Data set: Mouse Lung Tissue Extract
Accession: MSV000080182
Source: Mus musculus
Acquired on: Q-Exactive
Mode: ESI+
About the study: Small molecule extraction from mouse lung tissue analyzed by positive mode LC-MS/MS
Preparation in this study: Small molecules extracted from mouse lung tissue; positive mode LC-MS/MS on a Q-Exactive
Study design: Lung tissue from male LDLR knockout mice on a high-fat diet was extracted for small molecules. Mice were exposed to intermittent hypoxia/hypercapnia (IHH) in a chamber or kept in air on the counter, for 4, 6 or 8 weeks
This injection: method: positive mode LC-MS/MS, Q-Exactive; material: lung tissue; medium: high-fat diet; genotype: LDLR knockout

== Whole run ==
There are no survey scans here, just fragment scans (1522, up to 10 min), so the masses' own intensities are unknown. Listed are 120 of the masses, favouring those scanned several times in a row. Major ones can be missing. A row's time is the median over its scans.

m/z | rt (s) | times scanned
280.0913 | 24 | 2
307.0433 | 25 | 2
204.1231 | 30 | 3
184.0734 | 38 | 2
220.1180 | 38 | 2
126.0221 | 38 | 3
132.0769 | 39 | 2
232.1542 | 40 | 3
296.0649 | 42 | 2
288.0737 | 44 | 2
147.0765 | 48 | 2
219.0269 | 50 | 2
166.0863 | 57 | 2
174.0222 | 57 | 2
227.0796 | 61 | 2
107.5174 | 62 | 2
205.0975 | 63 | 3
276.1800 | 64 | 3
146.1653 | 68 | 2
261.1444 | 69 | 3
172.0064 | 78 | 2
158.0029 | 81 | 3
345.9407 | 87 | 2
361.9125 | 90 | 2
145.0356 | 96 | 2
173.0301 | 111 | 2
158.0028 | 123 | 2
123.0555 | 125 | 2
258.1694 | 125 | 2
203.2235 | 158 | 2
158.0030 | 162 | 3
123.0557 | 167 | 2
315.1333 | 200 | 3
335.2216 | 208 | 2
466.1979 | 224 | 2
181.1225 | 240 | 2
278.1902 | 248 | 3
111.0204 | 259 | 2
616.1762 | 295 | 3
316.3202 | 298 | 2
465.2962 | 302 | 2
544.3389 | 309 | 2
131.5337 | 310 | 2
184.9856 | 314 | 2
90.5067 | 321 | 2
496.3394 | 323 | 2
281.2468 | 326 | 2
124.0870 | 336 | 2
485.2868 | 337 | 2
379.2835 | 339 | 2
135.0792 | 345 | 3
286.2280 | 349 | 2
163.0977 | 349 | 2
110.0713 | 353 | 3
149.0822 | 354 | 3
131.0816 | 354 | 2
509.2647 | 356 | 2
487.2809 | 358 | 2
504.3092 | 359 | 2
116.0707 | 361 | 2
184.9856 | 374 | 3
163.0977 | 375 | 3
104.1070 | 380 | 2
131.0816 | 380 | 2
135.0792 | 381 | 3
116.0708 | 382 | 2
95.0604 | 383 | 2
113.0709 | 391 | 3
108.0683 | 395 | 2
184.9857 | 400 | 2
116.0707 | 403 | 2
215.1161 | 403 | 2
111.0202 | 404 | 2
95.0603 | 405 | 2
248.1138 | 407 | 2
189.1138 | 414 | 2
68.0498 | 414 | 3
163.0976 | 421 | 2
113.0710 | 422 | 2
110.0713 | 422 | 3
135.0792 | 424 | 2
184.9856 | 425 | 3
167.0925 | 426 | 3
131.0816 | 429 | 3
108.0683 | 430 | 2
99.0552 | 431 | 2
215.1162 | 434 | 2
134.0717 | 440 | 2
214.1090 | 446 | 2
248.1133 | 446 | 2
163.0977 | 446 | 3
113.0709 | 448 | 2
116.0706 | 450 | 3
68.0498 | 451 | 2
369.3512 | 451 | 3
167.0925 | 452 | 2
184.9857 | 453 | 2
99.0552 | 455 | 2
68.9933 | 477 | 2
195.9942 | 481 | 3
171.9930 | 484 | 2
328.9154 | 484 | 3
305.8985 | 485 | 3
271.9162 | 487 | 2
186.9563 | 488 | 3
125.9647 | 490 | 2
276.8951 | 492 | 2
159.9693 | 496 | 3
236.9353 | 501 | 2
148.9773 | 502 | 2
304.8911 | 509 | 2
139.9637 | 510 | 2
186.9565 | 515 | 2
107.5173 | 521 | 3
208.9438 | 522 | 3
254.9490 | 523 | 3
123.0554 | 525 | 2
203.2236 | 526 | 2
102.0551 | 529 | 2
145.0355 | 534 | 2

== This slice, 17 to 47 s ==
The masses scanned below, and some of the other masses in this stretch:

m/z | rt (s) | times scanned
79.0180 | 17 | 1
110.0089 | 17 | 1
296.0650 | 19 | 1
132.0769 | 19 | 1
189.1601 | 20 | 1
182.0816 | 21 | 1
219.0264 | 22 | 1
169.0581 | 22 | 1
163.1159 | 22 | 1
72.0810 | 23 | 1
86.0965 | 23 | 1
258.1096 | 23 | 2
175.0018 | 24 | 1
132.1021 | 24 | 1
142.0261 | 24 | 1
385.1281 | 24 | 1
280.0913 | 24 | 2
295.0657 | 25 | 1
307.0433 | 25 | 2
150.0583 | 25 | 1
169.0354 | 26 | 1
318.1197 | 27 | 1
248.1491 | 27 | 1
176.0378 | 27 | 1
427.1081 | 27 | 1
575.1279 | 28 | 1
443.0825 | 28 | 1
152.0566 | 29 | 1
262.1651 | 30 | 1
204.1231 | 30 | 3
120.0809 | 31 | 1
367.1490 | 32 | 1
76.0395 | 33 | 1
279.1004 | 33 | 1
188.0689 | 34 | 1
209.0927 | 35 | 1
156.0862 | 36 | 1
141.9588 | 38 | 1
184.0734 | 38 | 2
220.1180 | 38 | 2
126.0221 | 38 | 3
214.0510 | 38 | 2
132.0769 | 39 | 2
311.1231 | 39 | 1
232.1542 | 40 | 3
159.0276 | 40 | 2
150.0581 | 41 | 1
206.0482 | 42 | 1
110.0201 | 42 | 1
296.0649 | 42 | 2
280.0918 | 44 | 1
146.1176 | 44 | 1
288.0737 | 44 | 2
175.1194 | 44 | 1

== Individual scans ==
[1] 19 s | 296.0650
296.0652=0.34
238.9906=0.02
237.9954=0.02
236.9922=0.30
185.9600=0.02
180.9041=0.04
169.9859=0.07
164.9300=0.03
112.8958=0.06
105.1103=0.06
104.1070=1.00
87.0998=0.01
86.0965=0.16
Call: Likely Glycero-3-phosphocholine, C[N+](C)(C)CCOP(=O)([O-])OCC(O)CO (C8H20NO6P, [M+K]+). (p = 0.78).
Possible structures for C8H20NO6P [M+K]+ (probability):
  Glycero-3-phosphocholine, C[N+](C)(C)CCOP(=O)([O-])OCC(O)CO 0.78
  something else 0.22
Assigned peaks:
  86.0965 C5H12N+
  104.1070 C5H14NO+ choline
  236.9922 C5H11KO6P+ (C3H9N lost)
  296.0652 C8H20KNO6P+ (precursor)

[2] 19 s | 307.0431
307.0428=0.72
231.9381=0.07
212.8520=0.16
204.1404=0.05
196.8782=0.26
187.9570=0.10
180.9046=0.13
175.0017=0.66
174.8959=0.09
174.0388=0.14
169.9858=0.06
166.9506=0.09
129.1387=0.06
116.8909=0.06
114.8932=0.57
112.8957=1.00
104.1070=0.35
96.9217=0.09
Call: Reads as inorganic or metal-containing ion. (p = 0.80)

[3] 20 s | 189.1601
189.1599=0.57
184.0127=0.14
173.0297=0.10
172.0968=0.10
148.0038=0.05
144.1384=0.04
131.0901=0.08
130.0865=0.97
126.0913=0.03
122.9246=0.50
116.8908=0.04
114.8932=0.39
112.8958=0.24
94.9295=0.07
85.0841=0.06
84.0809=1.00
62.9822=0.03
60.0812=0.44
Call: The ion is C9H21N2O2+. (p = 1.00).
Assigned peaks:
  60.0812 C3H10N+
  84.0809 C5H10N+
  130.0865 C6H12NO2+ (C3H9N lost)
  144.1384 C8H18NO+ (CH3NO lost)
  189.1599 C9H21N2O2+ (precursor)

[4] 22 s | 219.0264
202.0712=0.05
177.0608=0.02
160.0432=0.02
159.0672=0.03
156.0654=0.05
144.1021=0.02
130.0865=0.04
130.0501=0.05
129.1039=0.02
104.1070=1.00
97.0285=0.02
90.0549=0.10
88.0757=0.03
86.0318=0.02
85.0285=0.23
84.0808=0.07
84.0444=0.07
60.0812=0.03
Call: Ion formula probably C6H12KO6+. A better scan would help confirm this. Much of the strong signal is not assigned to this ion.

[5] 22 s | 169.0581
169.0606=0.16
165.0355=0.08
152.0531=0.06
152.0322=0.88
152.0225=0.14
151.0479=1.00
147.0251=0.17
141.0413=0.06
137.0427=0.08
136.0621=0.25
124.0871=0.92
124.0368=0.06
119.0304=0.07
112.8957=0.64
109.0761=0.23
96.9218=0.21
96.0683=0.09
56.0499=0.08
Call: Likely Glutamine, NC(=O)CCC(N)C(=O)O (C5H10N2O3, [M+Na]+).

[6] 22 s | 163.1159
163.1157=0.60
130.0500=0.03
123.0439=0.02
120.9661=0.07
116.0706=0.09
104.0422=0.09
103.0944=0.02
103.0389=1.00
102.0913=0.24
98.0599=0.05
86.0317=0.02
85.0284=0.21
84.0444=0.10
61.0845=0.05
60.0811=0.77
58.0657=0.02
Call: The ion is C7H16NO3+. What was isolated is the M+1 isotope of that ion. (p = 0.98)

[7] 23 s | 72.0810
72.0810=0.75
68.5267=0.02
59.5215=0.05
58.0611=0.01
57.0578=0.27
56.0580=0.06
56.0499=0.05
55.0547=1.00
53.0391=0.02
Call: The ion is C4H10N+. (p = 1.00).
Assigned peaks:
  55.0547 C4H7+ (NH3 lost)
  56.0499 C3H6N+ (CH4 lost)
  72.0810 C4H10N+ (precursor)

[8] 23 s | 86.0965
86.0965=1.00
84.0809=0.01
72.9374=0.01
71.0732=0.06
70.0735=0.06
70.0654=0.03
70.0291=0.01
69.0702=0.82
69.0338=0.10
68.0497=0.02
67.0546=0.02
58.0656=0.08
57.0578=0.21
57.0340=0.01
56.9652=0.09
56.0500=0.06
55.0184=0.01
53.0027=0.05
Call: C5H12N+; most likely C5H11N as [M+H]+. No structure assigned. (p = 0.80).
Assigned peaks:
  56.0500 C3H6N+ (C2H6 lost)
  58.0656 C3H8N+ (C2H4 lost)
  69.0702 C5H9+ (NH3 lost)
  86.0965 C5H12N+ (precursor)

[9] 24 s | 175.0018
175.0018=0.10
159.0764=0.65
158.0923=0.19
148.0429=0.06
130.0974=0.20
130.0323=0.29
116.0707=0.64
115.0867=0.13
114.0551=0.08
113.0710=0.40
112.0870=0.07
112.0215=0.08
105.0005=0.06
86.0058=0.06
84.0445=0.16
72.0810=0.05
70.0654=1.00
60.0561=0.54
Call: Unknown.

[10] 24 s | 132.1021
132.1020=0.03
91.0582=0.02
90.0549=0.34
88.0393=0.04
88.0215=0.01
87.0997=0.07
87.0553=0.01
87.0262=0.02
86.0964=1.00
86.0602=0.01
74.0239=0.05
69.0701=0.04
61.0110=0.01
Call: Tentatively Leucine, CC(C)CC(N)C(=O)O or a related isomer (C6H13NO2, [M+H]+). (p = 0.55). Class: Carboxylic acids and derivatives.
Assigned peaks:
  74.0239 C2H4NO2+ (C4H10 lost)
  86.0964 C5H12N+ (CH2O2 lost)
  90.0549 C3H8NO2+ (C3H6 lost)
  132.1020 C6H14NO2+ (precursor)

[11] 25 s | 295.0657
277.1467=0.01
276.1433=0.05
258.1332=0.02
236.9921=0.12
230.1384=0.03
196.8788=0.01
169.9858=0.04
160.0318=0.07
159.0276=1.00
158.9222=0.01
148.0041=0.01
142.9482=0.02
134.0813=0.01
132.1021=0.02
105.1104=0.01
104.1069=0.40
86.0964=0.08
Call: Ion formula probably C10H8N8NaO2+. (p = 0.88).
Assigned peaks:
  159.0276 C5H4N4NaO+

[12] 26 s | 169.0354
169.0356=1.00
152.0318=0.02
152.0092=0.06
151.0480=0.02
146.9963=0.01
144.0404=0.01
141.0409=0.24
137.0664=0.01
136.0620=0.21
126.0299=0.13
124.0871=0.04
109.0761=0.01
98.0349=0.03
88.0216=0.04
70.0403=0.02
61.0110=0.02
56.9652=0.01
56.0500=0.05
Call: Likely Uric acid, O=c1[nH]c(=O)c2[nH]c(O)nc2[nH]1 (C5H4N4O3, [M+H]+). (p = 0.84).
Possible structures for C5H4N4O3 [M+H]+ (probability):
  Uric acid, O=c1[nH]c(=O)c2[nH]c(O)nc2[nH]1 0.84
  something else 0.16
Assigned peaks:
  98.0349 C3H4N3O+ (C2HNO2 lost)
  126.0299 C4H4N3O2+ (HNCO lost)
  141.0409 C4H5N4O2+ (CO lost)
  169.0356 C5H5N4O3+ (precursor)

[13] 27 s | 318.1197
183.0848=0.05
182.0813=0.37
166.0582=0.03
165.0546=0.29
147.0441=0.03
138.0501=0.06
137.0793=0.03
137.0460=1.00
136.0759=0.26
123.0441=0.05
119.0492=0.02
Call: Ranked ion formulas (unconfirmed): C14H24NO3S2+, score 0.33.

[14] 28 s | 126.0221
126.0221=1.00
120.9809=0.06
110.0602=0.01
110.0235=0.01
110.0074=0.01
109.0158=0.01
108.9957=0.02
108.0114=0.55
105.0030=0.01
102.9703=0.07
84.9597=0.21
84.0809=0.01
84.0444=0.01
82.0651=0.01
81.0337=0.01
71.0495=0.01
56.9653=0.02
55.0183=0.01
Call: Likely Taurine, NCCS(=O)(=O)O (C2H7NO3S, [M+H]+). (p = 0.89).
Possible structures for C2H7NO3S [M+H]+ (probability):
  Taurine, NCCS(=O)(=O)O 0.89
  something else 0.11
Assigned peaks:
  108.0114 C2H6NO2S+ (H2O lost)
  126.0221 C2H8NO3S+ (precursor)

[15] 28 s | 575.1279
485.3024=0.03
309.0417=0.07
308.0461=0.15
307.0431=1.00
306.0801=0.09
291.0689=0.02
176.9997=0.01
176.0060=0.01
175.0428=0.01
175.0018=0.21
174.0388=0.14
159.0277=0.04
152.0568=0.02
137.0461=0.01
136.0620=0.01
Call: Not annotated.

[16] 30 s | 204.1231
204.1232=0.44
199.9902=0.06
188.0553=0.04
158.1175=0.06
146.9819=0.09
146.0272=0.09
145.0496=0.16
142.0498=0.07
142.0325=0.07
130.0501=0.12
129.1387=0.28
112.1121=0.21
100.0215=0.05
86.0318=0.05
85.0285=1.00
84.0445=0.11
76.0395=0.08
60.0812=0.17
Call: Tentatively Acetylcarnitine, CC(=O)OC(CC(=O)O)C[N+](C)(C)C or a related isomer (C9H18NO4, [M]+). (p = 0.66).
Assigned peaks:
  60.0812 C3H10N+
  76.0395 C2H6NO2+
  84.0445 C4H6NO+
  85.0285 C4H5O2+
  112.1121 C7H14N+ (C2H4O4 lost)
  130.0501 C5H8NO3+ (C4H10O lost)
  142.0498 C6H8NO3+
  145.0496 C6H9O4+ (C3H9N lost)
  158.1175 C8H16NO2+ (CH2O2 lost)
  204.1232 C9H18NO4+ (precursor)

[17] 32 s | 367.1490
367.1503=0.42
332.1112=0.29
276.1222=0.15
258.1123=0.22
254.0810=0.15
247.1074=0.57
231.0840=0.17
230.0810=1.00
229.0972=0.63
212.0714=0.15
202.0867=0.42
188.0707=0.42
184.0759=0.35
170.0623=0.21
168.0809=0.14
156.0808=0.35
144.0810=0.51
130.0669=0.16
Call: Mass differences fit H2O + NH3 to 332.1112. Small ions: 156.0808 C11H10N+, 144.0810 C10H10N+.

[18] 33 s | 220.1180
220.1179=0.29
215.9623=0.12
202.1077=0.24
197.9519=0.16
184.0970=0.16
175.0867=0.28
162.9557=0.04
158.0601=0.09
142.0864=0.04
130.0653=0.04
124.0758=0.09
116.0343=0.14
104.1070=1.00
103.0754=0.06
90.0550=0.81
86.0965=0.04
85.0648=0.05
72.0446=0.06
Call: [M+H]+ of C9H17NO5; best candidate, uncertain: pantothenic acid, CC(C)(CO)C(O)C(=O)NCCC(=O)O. (p = 0.63).
Possible structures for C9H17NO5 [M+H]+ (probability):
  pantothenic acid, CC(C)(CO)C(O)C(=O)NCCC(=O)O 0.63
  CC(C)(CO)C(O)C(=O)OCCC(N)=O 0.09
  3-[(2,4-dihydroxy-4-methylpentanoyl)amino]propanoic acid, CC(C)(O)CC(O)C(=O)NCCC(=O)O 0.05
  CC(O)C(C)(CO)C(=O)NCCC(=O)O (in silico) 0.03
  something else 0.20
Assigned peaks:
  72.0446 C3H6NO+
  85.0648 C5H9O+
  90.0550 C3H8NO2+
  103.0754 C5H11O2+
  104.1070 C5H14NO+
  116.0343 C4H6NO3+
  124.0758 C7H10NO+
  130.0653 C9H8N+
  184.0970 C9H14NO3+ (2 H2O lost)
  202.1077 C9H16NO4+ (H2O lost)
  220.1179 C9H18NO5+ (precursor)

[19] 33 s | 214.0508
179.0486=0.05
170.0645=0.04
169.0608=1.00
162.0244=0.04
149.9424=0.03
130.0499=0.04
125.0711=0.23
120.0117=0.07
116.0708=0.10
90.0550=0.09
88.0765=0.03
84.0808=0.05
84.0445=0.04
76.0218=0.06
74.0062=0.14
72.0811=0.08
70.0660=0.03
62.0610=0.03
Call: Small ions: 90.0550 C3H8NO2+.

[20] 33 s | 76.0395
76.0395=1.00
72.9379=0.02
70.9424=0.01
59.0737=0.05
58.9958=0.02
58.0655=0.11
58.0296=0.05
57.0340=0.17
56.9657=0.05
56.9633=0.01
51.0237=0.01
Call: The ion is C2H6NO2+.

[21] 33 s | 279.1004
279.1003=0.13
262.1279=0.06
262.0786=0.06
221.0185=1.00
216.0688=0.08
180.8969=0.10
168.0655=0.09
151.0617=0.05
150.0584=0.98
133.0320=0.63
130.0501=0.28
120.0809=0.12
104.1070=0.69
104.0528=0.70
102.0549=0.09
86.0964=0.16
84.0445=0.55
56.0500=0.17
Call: The ion is C10H19N2O5S+. (p = 1.00).
Assigned peaks:
  56.0500 C3H6N+
  84.0445 C4H6NO+
  86.0964 C5H12N+
  102.0549 C4H8NO2+
  104.0528 C4H10NS+
  104.1070 C5H14NO+
  120.0809 C8H10N+
  130.0501 C5H8NO3+
  133.0320 C5H9O2S+
  150.0584 C5H12NO2S+
  168.0655 C8H10NO3+
  216.0688 C9H14NO3S+ (CH5NO2 lost)
  279.1003 C10H19N2O5S+ (precursor)

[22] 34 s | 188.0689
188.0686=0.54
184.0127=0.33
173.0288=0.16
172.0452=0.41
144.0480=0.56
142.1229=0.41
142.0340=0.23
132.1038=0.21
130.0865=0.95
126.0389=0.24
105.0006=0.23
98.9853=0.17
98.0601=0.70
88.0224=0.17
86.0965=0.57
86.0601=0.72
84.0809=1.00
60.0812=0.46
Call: Small ions: 86.0601 C4H8NO+, 84.0809 C5H10N+, 60.0812 C3H10N+. Commonly read as 84.0809 (lysine or pipecolate immonium), though other structures fit.

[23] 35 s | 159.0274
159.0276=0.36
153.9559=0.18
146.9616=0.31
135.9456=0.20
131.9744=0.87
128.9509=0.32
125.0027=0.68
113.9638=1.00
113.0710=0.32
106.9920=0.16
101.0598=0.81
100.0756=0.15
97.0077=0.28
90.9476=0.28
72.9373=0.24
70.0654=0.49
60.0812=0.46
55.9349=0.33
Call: Reads as inorganic or metal-containing ion. A better scan would help confirm this. (p = 0.78)

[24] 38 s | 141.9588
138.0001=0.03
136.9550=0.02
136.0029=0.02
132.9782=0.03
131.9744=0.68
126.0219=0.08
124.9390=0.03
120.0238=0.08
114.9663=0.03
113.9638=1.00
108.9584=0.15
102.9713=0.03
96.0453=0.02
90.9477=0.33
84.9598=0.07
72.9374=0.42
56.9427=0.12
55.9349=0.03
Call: Reads as inorganic or metal-containing ion. (p = 0.80)

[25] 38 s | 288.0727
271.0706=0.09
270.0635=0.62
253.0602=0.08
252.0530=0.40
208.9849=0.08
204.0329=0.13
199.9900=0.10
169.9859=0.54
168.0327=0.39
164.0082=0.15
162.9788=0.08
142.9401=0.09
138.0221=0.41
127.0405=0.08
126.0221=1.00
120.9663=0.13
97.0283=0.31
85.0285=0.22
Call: Ion formula probably C8H18NO8S+. A better scan would help confirm this. (p = 0.72).
Possible structures for C8H17NO8S [M+H]+ (probability):
  O=C(CNCCS(=O)(=O)O)C(O)C(O)C(O)CO 0.15
  O=CC(NCCS(=O)(=O)O)C(O)C(O)C(O)CO (in silico) 0.08
  something else 0.77
Assigned peaks:
  85.0285 C4H5O2+
  97.0283 C5H5O2+
  126.0221 C2H8NO3S+
  138.0221 C3H8NO3S+
  168.0327 C4H10NO4S+
  204.0329 C7H10NO4S+
  252.0530 C8H14NO6S+ (2 H2O lost)
  270.0635 C8H16NO7S+ (H2O lost)

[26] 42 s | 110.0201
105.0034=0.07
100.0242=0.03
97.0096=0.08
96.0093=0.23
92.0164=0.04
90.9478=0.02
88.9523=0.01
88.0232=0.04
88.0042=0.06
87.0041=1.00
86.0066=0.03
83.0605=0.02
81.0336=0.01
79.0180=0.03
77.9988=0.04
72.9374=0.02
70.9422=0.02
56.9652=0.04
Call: Reads as inorganic or metal-containing ion. A better scan would help confirm this. (p = 0.89)

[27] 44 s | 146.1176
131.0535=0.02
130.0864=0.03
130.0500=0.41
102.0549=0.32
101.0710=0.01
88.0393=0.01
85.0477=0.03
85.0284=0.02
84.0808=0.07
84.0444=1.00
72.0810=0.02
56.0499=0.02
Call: The ion is C7H16NO2+. (p = 1.00).
Assigned peaks:
  84.0444 C4H6NO+
  84.0808 C5H10N+ (C2H6O2 lost)
  102.0549 C4H8NO2+ (C3H8 lost)

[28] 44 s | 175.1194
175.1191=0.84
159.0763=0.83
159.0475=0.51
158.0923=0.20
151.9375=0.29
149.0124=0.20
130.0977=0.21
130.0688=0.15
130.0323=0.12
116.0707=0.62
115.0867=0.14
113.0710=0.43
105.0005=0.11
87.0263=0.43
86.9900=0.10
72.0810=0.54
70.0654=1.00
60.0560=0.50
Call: The ion is C6H15N4O2+. May be an in-source fragment. (p = 1.00).
Assigned peaks:
  70.0654 C4H8N+
  72.0810 C4H10N+
  113.0710 C5H9N2O+ (CH6N2O lost)
  115.0867 C5H11N2O+ (CH4N2O lost)
  116.0707 C5H10NO2+ (CH5N3 lost)
  130.0977 C5H12N3O+ (CH3NO lost)
  158.0923 C6H12N3O2+ (NH3 lost)
  175.1191 C6H15N4O2+ (precursor)

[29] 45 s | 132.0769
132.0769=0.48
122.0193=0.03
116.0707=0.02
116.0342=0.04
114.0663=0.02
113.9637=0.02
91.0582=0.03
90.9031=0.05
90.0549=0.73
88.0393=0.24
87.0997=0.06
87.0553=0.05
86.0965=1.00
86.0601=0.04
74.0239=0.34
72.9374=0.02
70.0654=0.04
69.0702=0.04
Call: The ion is C4H10N3O2+. (p = 1.00).
Assigned peaks:
  74.0239 C2H4NO2+ (C2H6N2 lost)
  87.0553 C3H7N2O+ (CH3NO lost)
  88.0393 C3H6NO2+ (CH4N2 lost)
  90.0549 C3H8NO2+ (CH2N2 lost)
  132.0769 C4H10N3O2+ (precursor)

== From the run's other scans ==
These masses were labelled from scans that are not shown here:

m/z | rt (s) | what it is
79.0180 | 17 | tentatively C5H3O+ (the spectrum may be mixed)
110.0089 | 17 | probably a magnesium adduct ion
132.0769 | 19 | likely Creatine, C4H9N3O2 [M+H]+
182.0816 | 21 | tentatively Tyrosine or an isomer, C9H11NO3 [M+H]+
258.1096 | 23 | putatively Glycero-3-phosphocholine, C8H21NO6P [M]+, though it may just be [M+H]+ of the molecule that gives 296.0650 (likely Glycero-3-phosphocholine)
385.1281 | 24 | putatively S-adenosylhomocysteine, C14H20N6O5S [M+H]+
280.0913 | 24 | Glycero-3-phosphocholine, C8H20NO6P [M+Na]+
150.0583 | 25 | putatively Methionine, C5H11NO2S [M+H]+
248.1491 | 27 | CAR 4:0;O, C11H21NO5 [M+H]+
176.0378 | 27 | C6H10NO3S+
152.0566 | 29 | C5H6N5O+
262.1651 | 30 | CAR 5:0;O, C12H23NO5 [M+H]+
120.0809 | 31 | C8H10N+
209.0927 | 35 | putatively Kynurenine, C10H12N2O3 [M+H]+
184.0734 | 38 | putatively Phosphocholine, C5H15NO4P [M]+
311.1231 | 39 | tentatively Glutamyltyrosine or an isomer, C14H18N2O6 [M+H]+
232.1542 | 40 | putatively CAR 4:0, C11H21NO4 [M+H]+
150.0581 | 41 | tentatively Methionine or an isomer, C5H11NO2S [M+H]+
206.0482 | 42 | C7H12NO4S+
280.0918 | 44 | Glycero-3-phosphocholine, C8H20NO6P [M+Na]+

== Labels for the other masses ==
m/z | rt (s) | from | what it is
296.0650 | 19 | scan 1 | likely Glycero-3-phosphocholine, C8H20NO6P [M+K]+
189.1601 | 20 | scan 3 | C9H21N2O2+
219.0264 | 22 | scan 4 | tentatively C6H12KO6+ (the spectrum may be mixed)
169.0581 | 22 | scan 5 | likely Glutamine, C5H10N2O3 [M+Na]+
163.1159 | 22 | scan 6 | perhaps an isotope peak of C7H16NO3+
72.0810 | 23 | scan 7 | C4H10N+
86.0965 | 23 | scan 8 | probably C5H11N [M+H]+
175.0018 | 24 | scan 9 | not assigned
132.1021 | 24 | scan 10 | tentatively Leucine or an isomer, C6H13NO2 [M+H]+
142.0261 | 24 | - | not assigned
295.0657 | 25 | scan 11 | tentatively C10H8N8NaO2+
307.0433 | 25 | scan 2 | probably an inorganic or metal-containing ion
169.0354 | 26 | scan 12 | likely Uric acid, C5H4N4O3 [M+H]+
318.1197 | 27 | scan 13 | not assigned
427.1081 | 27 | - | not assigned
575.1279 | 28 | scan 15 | not assigned
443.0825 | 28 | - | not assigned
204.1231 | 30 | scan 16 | tentatively Acetylcarnitine or an isomer, C9H18NO4 [M]+
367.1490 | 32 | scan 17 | not assigned
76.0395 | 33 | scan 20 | probably C2H6NO2+
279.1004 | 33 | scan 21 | C10H19N2O5S+
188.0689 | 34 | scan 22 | not assigned
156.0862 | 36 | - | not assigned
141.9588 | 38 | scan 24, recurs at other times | probably an inorganic or metal-containing ion (perhaps background, or a peak's tail)
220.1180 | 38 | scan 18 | tentatively pantothenic acid, C9H17NO5 [M+H]+
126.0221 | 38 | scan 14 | likely Taurine, C2H7NO3S [M+H]+
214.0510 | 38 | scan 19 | not assigned
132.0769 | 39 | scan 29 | C4H10N3O2+
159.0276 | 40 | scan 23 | probably an inorganic or metal-containing ion
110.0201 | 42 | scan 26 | probably an inorganic or metal-containing ion
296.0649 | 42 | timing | probably [M+K]+ of the molecule that gives 280.0918 (Glycero-3-phosphocholine)
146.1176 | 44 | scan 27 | C7H16NO2+
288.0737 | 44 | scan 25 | tentatively C8H18NO8S+
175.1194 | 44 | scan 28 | C6H15N4O2+

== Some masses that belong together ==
- At 44 s, 2 masses probably come from one molecule, Glycero-3-phosphocholine (C8H20NO6P): 280.0918 [M+Na]+ and 296.0649 [M+K]+.